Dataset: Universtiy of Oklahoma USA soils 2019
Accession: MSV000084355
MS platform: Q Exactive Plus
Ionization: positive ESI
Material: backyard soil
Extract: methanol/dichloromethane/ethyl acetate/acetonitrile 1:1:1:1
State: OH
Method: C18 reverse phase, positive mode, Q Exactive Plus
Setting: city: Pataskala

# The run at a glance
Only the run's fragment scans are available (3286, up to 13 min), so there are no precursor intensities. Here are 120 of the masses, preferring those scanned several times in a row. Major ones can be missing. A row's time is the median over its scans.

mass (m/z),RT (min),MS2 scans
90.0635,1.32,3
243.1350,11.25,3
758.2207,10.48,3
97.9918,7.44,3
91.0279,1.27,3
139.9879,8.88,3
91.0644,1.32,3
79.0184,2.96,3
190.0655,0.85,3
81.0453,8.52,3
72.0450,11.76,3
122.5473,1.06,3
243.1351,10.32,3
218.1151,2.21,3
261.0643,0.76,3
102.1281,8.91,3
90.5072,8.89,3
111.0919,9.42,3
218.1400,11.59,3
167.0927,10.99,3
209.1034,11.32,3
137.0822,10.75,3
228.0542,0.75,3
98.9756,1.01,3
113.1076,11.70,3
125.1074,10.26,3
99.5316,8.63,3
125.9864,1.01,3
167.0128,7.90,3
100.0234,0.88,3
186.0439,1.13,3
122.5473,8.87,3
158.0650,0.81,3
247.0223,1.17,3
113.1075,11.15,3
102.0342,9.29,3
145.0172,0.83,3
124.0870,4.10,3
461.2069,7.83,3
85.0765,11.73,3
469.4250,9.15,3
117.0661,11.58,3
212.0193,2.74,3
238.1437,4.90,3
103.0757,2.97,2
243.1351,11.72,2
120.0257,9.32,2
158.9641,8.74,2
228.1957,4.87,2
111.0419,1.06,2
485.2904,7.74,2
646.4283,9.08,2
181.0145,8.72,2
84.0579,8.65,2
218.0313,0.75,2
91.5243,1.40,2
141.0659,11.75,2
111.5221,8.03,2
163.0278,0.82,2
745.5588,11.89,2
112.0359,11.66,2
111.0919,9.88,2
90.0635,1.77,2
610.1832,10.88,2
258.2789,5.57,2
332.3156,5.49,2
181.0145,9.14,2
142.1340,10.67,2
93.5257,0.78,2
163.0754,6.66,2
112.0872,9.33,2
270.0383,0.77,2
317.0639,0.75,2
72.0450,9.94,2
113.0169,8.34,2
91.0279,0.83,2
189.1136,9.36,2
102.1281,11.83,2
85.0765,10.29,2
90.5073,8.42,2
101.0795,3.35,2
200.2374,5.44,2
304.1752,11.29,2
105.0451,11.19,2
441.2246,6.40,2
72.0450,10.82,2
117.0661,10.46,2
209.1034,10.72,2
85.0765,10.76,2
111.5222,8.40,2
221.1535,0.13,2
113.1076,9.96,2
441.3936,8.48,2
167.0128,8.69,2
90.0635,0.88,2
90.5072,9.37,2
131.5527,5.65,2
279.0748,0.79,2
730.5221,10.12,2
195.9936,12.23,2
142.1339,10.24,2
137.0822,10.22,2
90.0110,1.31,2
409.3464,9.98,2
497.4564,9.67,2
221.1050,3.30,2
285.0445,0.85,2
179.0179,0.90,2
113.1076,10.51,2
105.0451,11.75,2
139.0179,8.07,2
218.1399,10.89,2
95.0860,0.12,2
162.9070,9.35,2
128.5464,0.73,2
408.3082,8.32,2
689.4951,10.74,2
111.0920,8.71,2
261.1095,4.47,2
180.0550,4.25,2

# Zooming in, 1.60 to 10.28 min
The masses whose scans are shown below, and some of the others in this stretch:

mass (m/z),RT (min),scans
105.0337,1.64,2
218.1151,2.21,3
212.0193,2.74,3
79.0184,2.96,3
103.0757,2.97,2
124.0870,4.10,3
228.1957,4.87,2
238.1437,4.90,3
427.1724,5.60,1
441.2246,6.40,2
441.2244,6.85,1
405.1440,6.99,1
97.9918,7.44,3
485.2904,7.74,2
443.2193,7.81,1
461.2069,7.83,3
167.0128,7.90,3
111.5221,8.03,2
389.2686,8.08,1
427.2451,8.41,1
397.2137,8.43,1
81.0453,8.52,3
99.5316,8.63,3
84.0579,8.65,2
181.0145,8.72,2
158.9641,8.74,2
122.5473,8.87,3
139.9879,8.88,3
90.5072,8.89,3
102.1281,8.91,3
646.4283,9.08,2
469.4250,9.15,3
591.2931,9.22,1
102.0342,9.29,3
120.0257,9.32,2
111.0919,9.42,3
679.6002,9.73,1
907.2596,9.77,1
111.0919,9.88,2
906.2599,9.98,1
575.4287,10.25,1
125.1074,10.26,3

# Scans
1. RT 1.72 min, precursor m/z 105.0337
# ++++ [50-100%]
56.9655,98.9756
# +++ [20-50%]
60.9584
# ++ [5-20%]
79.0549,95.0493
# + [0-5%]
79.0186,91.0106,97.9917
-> Ion formula probably C7H5O+. This ion alone may not settle the call. Much of the strong signal is not assigned to this ion.

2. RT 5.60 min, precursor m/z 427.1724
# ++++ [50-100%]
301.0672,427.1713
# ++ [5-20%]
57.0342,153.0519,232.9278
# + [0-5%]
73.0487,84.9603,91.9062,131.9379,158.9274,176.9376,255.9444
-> Fragments with one fitting formula: 57.0342 C3H5O+. Formula candidates: C22H28NaO7+, score 0.22.

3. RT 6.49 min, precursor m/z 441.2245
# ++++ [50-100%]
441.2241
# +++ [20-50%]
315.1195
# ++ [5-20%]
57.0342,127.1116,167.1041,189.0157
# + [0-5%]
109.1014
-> Likely formula C24H34O6 ([M+Na]+, ion C24H34NaO6+). (p = 0.76).
Candidates for C24H34O6 [M+Na]+, with the chance of each:
- bis(2-ethyl-5-oxohexyl) benzene-1,2-dicarboxylate, CCC(CCC(C)=O)COC(=O)c1ccccc1C(=O)OCC(CC)CCC(C)=O (46%)
- dioctanoyl benzene-1,2-dicarboxylate, CCCCCCCC(=O)OC(=O)c1ccccc1C(=O)OC(=O)CCCCCCC (5%)
- bis(2-ethylhexanoyl) benzene-1,2-dicarboxylate, CCCCC(CC)C(=O)OC(=O)c1ccccc1C(=O)OC(=O)C(CC)CCCC (4%)
- none of these (45%)
Peaks:
- 57.0342 C3H5O+
- 109.1014 C8H13+
- 127.1116 C8H15O+
- 167.1041 C8H16NaO2+
- 189.0157 C8H6NaO4+
- 315.1195 C16H20NaO5+
- 441.2241 C24H34NaO6+ precursor

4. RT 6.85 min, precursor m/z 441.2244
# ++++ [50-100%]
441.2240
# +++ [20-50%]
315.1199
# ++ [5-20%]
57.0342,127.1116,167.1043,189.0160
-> Likely formula C24H34O6 ([M+Na]+, ion C24H34NaO6+). (p = 0.76).
Candidates for C24H34O6 [M+Na]+, with the chance of each:
- bis(2-ethyl-5-oxohexyl) benzene-1,2-dicarboxylate, CCC(CCC(C)=O)COC(=O)c1ccccc1C(=O)OCC(CC)CCC(C)=O (46%)
- dioctanoyl benzene-1,2-dicarboxylate, CCCCCCCC(=O)OC(=O)c1ccccc1C(=O)OC(=O)CCCCCCC (5%)
- bis(2-ethylhexanoyl) benzene-1,2-dicarboxylate, CCCCC(CC)C(=O)OC(=O)c1ccccc1C(=O)OC(=O)C(CC)CCCC (4%)
- none of these (45%)
Peaks:
- 57.0342 C3H5O+
- 127.1116 C8H15O+
- 167.1043 C8H16NaO2+
- 189.0160 C8H6NaO4+
- 315.1199 C16H20NaO5+
- 441.2240 C24H34NaO6+ precursor

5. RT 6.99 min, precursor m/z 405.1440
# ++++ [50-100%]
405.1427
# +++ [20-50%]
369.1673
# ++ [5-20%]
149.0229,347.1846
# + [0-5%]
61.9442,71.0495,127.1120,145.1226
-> Ion formula probably C20H27ClNaO5+. (p = 0.67).
Peaks:
- 71.0495 C4H7O+
- 127.1120 C8H15O+
- 145.1226 C8H17O2+
- 149.0229 C8H5O3+
- 347.1846 C20H27O5+ (ClNa lost)
- 369.1673 C20H26NaO5+ (HCl lost)
- 405.1427 C20H27ClNaO5+ precursor

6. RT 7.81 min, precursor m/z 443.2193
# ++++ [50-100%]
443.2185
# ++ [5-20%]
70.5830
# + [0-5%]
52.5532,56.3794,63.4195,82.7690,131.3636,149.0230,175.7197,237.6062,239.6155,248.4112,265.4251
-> Ion formula probably C24H36KO5+. This ion alone may not settle the call.

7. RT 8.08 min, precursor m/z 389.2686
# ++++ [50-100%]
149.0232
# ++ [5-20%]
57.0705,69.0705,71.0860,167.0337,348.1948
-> Likely formula C24H36O4 ([M+H]+, ion C24H37O4+). (p = 0.88). Likely class: Benzene and substituted derivatives.
Candidates for C24H36O4 [M+H]+, with the chance of each:
- 2-O-(2-cyclohexylethyl) 1-O-octyl benzene-1,2-dicarboxylate, CCCCCCCCOC(=O)c1ccccc1C(=O)OCCC1CCCCC1 (14%)
- CCCCC(CC)COC(=O)c1ccccc1C(=O)OCCC1CCCCC1 (14%)
- 2-O-(2-ethylcyclohexyl) 1-O-octyl benzene-1,2-dicarboxylate, CCCCCCCCOC(=O)c1ccccc1C(=O)OC1CCCCC1CC (5%)
- none of these (67%)
Peaks:
- 57.0705 C4H9+
- 69.0705 C5H9+
- 71.0860 C5H11+
- 149.0232 C8H5O3+
- 167.0337 C8H7O4+

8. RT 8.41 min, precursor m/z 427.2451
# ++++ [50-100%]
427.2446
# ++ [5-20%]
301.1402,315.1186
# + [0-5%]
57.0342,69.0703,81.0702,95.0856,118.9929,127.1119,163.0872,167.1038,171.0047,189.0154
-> Likely formula C24H36O5 ([M+Na]+, ion C24H36NaO5+). (p = 0.82).
Candidates for C24H36O5 [M+Na]+, with the chance of each:
- 2-O-octanoyl 1-O-octyl benzene-1,2-dicarboxylate, CCCCCCCCOC(=O)c1ccccc1C(=O)OC(=O)CCCCCCC (11%)
- CCCCC(CC)COC(=O)c1ccccc1C(=O)OCC(CC)CCC(C)=O (in silico) (6%)
- none of these (83%)
Peaks:
- 57.0342 C3H5O+
- 69.0703 C5H9+
- 81.0702 C6H9+
- 95.0856 C7H11+
- 127.1119 C8H15O+
- 167.1038 C8H16NaO2+
- 189.0154 C8H6NaO4+
- 301.1402 C16H22NaO4+
- 427.2446 C24H36NaO5+ precursor

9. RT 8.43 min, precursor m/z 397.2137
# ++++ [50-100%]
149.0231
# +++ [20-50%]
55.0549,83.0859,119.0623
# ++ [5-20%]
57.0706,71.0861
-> Fragments with one fitting formula: 83.0859 C6H11+, 71.0861 C5H11+, 57.0706 C4H9+, 55.0549 C4H7+. Formula candidates: C21H34O5P+, score 0.21.

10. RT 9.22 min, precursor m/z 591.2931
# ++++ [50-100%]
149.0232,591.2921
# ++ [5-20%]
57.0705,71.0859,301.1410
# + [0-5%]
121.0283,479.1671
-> Fragments with one fitting formula: 71.0859 C5H11+, 57.0705 C4H9+. Formula candidates: C33H44NaO8+, score 0.25; C28H48O11P+, score 0.24.

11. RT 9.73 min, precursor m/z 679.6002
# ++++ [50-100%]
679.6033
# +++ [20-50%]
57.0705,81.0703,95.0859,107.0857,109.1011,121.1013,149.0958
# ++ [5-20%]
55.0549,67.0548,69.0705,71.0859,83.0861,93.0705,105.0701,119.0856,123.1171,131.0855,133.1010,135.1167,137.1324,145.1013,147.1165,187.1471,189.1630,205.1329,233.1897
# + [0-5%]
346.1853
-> Ion formula probably C46H79O3+. (p = 0.53).
Peaks:
- 55.0549 C4H7+
- 57.0705 C4H9+
- 67.0548 C5H7+
- 69.0705 C5H9+
- 71.0859 C5H11+
- 81.0703 C6H9+
- 83.0861 C6H11+
- 93.0705 C7H9+
- 95.0859 C7H11+
- 105.0701 C8H9+
- 107.0857 C8H11+
- 109.1011 C8H13+
- 119.0856 C9H11+
- 121.1013 C9H13+
- 123.1171 C9H15+
- 131.0855 C10H11+
- 133.1010 C10H13+
- 135.1167 C10H15+
- 137.1324 C10H17+
- 145.1013 C11H13+
- 147.1165 C11H15+
- 149.0958 C10H13O+
- 233.1897 C16H25O+
- 679.6033 C46H79O3+ precursor

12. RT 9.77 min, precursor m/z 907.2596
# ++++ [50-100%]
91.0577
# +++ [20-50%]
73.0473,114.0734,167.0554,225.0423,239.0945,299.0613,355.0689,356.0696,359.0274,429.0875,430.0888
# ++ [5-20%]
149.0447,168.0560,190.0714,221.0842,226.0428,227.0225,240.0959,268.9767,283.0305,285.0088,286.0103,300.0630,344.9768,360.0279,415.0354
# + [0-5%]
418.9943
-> Reads as siloxane background ion. (p = 0.95)

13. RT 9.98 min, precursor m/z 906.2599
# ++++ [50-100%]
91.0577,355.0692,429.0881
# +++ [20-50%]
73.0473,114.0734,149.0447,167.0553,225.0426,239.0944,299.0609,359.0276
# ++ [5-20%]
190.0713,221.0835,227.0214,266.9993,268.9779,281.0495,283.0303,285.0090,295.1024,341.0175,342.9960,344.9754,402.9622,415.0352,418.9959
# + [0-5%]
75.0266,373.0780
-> Reads as siloxane background ion. (p = 0.95)

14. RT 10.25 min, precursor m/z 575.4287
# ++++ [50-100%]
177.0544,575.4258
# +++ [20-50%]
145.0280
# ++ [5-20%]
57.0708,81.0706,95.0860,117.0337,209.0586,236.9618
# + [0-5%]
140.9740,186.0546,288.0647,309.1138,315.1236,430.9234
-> Fragments with one fitting formula: 95.0860 C7H11+, 81.0706 C6H9+, 57.0708 C4H9+.

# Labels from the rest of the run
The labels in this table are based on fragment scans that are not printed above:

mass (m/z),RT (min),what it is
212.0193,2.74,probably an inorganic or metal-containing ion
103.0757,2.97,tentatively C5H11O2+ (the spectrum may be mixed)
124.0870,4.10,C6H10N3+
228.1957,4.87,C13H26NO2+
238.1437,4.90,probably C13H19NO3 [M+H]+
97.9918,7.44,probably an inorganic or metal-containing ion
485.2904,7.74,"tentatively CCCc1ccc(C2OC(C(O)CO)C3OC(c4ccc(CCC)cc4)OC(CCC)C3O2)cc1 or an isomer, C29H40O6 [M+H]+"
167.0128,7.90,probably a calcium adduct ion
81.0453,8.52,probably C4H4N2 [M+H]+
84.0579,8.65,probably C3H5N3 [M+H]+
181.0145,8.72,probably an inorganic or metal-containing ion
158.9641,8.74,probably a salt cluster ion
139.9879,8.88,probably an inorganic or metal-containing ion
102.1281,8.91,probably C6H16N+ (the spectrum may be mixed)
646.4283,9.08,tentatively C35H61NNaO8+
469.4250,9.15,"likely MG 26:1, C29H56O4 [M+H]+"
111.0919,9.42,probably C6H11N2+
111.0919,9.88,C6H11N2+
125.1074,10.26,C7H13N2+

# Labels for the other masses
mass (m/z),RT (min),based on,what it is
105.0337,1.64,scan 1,tentatively C7H5O+ (the spectrum may be mixed)
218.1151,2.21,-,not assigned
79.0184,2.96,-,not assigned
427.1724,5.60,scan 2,not assigned
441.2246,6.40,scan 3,probably C24H34O6 [M+Na]+
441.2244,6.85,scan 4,probably C24H34O6 [M+Na]+
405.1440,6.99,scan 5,tentatively C20H27ClNaO5+
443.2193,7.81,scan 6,tentatively C24H36KO5+
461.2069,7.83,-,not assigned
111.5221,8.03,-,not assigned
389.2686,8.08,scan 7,probably C24H36O4 [M+H]+
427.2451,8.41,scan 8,probably C24H36O5 [M+Na]+
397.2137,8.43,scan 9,not assigned
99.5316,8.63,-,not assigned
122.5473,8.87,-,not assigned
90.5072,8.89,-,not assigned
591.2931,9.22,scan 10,not assigned
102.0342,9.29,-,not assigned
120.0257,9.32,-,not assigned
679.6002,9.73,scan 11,tentatively C46H79O3+
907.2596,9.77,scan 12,probably a siloxane background ion
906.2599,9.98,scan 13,probably a siloxane background ion
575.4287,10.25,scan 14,not assigned